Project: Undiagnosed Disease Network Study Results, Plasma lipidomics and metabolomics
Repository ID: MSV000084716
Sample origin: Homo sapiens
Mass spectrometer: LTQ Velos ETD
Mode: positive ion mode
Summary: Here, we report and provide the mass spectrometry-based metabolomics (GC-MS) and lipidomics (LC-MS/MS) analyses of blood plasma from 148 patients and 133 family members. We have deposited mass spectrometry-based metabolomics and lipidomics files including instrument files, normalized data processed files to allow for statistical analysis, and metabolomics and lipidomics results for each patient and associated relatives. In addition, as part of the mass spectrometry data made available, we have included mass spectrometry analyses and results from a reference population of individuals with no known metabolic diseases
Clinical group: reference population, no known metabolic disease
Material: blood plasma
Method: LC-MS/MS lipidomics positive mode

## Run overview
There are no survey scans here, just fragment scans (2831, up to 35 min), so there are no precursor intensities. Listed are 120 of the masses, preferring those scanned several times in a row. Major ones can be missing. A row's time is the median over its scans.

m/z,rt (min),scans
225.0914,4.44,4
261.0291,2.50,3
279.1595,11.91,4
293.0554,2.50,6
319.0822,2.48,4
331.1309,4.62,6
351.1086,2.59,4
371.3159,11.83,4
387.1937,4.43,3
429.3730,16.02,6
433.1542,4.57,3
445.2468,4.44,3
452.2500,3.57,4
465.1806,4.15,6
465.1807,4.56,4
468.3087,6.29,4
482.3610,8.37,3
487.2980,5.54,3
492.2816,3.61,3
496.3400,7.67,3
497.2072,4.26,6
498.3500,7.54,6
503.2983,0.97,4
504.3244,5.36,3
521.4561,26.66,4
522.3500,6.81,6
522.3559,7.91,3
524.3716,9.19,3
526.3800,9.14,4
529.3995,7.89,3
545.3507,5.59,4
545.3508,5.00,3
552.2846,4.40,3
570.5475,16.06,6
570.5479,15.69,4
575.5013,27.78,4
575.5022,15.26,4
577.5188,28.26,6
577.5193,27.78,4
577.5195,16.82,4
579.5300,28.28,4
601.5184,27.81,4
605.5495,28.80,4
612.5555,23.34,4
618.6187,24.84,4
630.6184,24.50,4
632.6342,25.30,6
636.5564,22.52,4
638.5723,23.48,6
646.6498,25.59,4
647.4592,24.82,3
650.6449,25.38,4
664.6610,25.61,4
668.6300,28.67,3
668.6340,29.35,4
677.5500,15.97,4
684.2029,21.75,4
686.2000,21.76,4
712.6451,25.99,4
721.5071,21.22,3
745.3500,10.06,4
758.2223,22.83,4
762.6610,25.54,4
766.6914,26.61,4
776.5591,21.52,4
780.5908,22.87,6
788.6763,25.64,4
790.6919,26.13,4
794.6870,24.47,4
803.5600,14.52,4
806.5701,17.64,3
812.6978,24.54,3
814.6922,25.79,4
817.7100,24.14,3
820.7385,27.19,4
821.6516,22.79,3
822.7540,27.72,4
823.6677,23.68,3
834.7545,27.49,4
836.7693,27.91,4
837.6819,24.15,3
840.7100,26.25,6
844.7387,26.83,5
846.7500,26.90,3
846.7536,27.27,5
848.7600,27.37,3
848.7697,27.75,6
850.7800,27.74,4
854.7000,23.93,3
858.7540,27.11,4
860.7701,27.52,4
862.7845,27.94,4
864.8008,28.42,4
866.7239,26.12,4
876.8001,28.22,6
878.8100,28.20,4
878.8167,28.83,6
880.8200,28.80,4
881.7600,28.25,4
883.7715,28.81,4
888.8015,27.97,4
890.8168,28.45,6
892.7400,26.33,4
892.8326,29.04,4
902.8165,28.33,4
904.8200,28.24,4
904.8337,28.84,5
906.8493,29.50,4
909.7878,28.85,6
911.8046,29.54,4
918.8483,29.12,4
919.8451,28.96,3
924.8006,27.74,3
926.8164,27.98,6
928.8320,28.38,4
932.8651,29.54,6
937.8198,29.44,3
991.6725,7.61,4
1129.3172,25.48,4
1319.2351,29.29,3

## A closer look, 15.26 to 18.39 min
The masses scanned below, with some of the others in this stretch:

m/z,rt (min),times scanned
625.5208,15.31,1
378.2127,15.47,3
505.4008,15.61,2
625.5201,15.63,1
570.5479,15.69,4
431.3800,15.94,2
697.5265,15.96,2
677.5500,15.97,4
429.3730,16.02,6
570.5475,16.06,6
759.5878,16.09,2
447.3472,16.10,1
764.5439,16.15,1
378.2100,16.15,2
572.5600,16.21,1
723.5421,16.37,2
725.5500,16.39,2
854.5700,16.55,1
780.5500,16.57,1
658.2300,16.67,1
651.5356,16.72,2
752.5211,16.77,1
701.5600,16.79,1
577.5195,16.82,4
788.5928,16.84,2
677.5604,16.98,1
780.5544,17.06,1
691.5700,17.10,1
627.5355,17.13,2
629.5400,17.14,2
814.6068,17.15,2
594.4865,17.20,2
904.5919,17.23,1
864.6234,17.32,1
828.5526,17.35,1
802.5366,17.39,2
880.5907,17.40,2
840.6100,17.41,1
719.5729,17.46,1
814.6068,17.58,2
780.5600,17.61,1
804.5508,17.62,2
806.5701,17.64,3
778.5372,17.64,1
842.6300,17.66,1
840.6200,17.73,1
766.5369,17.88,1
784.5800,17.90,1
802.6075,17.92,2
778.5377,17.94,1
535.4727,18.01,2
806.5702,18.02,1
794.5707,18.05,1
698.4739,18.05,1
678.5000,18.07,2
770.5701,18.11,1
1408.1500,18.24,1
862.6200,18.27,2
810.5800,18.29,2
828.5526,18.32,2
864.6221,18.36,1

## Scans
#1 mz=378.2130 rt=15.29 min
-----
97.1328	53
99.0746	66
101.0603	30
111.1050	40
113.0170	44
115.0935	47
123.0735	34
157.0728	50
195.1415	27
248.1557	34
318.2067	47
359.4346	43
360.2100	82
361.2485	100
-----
Fragments with one fitting formula: 101.0603 C5H9O2+. Formula: undetermined. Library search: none.

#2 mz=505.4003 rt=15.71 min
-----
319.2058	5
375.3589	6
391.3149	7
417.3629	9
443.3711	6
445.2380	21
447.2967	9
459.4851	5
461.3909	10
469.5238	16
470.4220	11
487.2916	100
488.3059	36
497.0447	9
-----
Tentative composition C30H53N2O4+. This scan alone may not settle the call. Some main peaks are unassigned, so the spectrum may be mixed.

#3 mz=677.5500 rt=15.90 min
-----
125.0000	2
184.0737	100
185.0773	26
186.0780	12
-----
Tentative composition C37H76N2O6P+. The selected precursor is its M+2 isotope peak. (p = 0.58)

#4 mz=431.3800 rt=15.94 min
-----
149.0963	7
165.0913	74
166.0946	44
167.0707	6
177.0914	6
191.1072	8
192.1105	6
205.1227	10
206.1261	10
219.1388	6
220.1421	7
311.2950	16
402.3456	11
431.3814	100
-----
Fragments with one fitting formula: 149.0963 C10H13O+. Formula: undetermined. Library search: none.

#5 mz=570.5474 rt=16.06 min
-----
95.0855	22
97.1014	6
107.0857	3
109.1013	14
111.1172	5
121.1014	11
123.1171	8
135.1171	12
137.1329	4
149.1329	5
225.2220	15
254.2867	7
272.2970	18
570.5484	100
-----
Fragments with one fitting formula: 149.1329 C11H17+, 137.1329 C10H17+, 135.1171 C10H15+, 123.1171 C9H15+, 121.1014 C9H13+, 111.1172 C8H15+, 109.1013 C8H13+, 107.0857 C8H11+, 97.1014 C7H13+, 95.0855 C7H11+. Formula: undetermined. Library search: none.

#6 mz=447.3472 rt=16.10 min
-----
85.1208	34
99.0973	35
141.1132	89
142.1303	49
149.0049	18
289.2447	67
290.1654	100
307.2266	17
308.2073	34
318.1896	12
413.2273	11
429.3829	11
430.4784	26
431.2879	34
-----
Tentative composition C28H47O4+. This scan alone may not settle the call. Some main peaks are unassigned, so the spectrum may be mixed.

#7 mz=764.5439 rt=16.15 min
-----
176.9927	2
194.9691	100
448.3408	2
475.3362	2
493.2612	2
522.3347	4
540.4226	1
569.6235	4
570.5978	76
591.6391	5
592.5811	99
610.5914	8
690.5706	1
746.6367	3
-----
Tentative composition C40H79NO10P+.
Peaks: 194.9691 C4H4O7P+

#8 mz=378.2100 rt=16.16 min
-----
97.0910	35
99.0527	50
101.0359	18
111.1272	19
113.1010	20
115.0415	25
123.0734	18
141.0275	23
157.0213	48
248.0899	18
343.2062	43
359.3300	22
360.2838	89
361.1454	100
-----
Tentative composition C17H32NO8+. This scan alone may not settle the call. Some main peaks are unassigned, so the spectrum may be mixed.

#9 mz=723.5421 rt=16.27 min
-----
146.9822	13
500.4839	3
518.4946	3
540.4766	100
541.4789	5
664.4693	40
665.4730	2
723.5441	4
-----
Tentatively the lipid SM 34:2;O2 (C39H77N2O6P, [M+Na]+). (p = 0.54).
Peaks: 146.9822 C2H5NaO4P+; 664.4693 C36H68NNaO6P+; 723.5441 precursor

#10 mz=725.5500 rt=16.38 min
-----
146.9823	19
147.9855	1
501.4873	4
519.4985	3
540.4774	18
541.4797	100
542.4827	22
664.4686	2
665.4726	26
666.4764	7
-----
Tentatively the lipid SM 34:2;O2 (C39H77N2O6P, [M+Na]+). The selected precursor is its M+2 isotope peak. (p = 0.53)

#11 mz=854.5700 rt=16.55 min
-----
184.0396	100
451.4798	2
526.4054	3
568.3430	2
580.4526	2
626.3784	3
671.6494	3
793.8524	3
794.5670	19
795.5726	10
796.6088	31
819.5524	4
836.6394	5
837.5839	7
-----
Likely the lipid PC 42:10 (C50H80NO8P, [M+H]+). (p = 0.76).
Peaks: 184.0396 C11H6NO2+; 795.5726 C49H80O6P+

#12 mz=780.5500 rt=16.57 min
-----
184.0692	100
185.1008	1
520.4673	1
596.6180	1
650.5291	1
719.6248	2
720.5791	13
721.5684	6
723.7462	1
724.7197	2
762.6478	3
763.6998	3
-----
Tentative composition C44H79NO8P+. This scan alone may not settle the call.

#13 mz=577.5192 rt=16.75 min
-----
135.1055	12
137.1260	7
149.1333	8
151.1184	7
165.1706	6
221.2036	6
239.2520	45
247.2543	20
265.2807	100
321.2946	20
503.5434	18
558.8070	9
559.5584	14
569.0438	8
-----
Tentative composition C37H69O4+.

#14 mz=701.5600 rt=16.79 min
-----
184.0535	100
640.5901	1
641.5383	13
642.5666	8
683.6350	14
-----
Tentative composition C39H78N2O6P+. This scan alone may not settle the call.

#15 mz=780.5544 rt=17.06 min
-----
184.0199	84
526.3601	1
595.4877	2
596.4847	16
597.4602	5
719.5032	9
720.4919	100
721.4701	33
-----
Tentative composition C44H79NO8P+.

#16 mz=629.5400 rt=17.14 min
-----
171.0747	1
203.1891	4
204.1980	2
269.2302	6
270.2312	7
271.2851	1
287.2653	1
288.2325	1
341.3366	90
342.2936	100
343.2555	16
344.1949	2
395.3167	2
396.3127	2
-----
Tentative composition C41H71O4+. The selected precursor is its M+2 isotope peak.

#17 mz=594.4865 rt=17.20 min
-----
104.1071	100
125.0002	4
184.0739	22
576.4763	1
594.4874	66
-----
Composition C32H69NO6P+; not identified further. (p = 1.00). Likely class: Glycerophospholipids.
Peaks: 104.1071 C5H14NO+; 184.0739 C5H15NO4P+; 594.4874 precursor

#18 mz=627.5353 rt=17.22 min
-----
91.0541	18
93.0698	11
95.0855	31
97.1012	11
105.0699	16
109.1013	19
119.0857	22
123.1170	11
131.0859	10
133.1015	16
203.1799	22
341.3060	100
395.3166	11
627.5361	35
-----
Tentative composition C41H71O4+.
Peaks: 91.0541 C7H7+; 93.0698 C7H9+; 95.0855 C7H11+; 97.1012 C7H13+; 105.0699 C8H9+; 109.1013 C8H13+; 119.0857 C9H11+; 123.1170 C9H15+; 131.0859 C10H11+; 133.1015 C10H13+; 203.1799 C15H23+; 341.3060 C21H41O3+; 395.3166 C24H43O4+; 627.5361 precursor

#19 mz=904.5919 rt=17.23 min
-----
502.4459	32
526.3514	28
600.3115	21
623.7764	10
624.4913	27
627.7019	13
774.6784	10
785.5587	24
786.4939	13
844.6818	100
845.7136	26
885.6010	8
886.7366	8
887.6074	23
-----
Tentative composition C47H87NO13P+.

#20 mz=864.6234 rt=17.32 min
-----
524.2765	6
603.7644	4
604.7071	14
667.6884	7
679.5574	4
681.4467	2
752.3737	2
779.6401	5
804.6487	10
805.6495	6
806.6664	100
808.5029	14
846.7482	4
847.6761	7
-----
Tentative composition C46H90NO11S+. This scan alone may not settle the call. Some main peaks are unassigned, so the spectrum may be mixed.

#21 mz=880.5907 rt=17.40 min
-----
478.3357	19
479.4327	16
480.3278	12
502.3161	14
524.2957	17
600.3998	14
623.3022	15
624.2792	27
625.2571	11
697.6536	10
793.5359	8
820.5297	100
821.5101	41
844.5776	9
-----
Tentative composition C45H87NO13P+. This scan alone may not settle the call.

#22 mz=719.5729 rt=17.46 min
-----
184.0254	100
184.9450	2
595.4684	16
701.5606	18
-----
Tentatively the lipid SM 34:1;O3 (C39H79N2O7P, [M+H]+). This scan alone may not settle the call. (p = 0.51).
Peaks: 595.4684 C32H68O7P+; 701.5606 C39H78N2O6P+

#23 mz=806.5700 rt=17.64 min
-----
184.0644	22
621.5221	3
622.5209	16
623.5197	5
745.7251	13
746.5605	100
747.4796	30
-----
Tentative composition C46H81NO8P+.

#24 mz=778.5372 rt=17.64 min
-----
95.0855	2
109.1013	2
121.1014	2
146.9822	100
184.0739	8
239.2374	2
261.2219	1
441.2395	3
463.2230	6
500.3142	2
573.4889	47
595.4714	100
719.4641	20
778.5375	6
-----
Tentative composition C42H78NNaO8P+. (p = 0.51). Likely class: Glycerophospholipids.
Peaks: 146.9822 C2H5NaO4P+; 463.2230 C23H37NaO6P+; 719.4641 C39H69NaO8P+; 778.5375 precursor

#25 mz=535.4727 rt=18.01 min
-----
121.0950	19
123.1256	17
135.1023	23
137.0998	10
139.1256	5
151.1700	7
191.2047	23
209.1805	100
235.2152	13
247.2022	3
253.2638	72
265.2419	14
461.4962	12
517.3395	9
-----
Composition C34H63O4+; not identified further. This scan alone may not settle the call.

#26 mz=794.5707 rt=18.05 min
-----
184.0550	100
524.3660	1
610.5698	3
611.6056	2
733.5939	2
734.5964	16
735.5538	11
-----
Tentative composition C45H81NO8P+. This scan alone may not settle the call. Some main peaks are unassigned, so the spectrum may be mixed.

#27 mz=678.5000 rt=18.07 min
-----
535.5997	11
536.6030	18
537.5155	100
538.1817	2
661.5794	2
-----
Likely inorganic or metal-containing ion. (p = 0.80)

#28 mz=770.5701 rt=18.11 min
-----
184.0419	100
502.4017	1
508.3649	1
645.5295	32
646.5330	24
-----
Tentative composition C43H81NO8P+.

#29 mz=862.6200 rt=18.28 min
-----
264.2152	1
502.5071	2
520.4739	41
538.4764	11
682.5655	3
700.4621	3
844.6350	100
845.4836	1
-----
Composition C46H88NO13+; not identified further. This scan alone may not settle the call. Some main peaks are unassigned, so the spectrum may be mixed.

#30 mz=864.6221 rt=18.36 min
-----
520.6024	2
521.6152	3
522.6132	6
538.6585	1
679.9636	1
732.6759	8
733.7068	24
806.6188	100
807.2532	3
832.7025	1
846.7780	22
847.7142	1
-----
Tentative composition C46H88NO13+. The selected precursor is its M+2 isotope peak.

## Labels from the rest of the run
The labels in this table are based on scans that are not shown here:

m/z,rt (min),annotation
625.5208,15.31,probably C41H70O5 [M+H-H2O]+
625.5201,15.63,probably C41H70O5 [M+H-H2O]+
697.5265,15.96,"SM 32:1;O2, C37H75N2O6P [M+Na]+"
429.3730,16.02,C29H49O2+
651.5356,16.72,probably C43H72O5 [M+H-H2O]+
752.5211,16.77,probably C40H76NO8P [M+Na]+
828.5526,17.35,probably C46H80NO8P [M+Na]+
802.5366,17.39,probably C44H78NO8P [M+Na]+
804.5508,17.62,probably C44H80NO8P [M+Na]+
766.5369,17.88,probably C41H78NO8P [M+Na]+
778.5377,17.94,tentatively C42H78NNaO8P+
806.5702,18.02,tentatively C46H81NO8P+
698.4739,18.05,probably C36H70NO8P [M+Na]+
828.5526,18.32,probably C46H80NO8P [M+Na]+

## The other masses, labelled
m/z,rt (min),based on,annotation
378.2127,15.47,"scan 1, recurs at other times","no label (perhaps background, or a peak's tail)"
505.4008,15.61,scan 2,tentatively C30H53N2O4+ (the spectrum may be mixed)
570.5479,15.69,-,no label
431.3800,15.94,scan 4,no label
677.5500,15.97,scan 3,perhaps an isotope peak of C37H76N2O6P+
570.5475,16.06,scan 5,no label
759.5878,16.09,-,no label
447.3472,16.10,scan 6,tentatively C28H47O4+ (the spectrum may be mixed)
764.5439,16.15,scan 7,tentatively C40H79NO10P+
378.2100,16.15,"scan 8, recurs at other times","tentatively C17H32NO8+ (the spectrum may be mixed) (perhaps background, or a peak's tail)"
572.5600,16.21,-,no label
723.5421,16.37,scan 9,"tentatively SM 34:2;O2, C39H77N2O6P [M+Na]+"
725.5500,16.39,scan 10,perhaps an isotope peak of C39H77N2NaO6P+
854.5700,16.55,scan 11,"likely PC 42:10, C50H80NO8P [M+H]+"
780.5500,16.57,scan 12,tentatively C44H79NO8P+
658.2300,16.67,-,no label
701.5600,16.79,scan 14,tentatively C39H78N2O6P+
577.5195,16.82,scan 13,tentatively C37H69O4+
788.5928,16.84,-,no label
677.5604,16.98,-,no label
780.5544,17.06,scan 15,tentatively C44H79NO8P+
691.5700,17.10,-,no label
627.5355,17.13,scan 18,tentatively C41H71O4+
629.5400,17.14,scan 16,perhaps an isotope peak of C41H71O4+
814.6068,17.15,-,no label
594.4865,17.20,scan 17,C32H69NO6P+
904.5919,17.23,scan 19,tentatively C47H87NO13P+
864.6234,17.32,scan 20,tentatively C46H90NO11S+ (the spectrum may be mixed)
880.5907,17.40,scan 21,tentatively C45H87NO13P+
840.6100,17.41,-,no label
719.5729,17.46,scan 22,"tentatively SM 34:1;O3, C39H79N2O7P [M+H]+"
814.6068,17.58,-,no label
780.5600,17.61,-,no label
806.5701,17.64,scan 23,tentatively C46H81NO8P+
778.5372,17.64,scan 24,tentatively C42H78NNaO8P+
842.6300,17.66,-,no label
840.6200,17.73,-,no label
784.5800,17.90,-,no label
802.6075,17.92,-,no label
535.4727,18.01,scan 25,probably C34H63O4+
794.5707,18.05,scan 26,tentatively C45H81NO8P+ (the spectrum may be mixed)
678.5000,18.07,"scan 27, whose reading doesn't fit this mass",no label
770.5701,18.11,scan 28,tentatively C43H81NO8P+
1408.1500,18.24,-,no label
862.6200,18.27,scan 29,probably C46H88NO13+ (the spectrum may be mixed)
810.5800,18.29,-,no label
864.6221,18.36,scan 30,perhaps an isotope peak of C46H88NO13+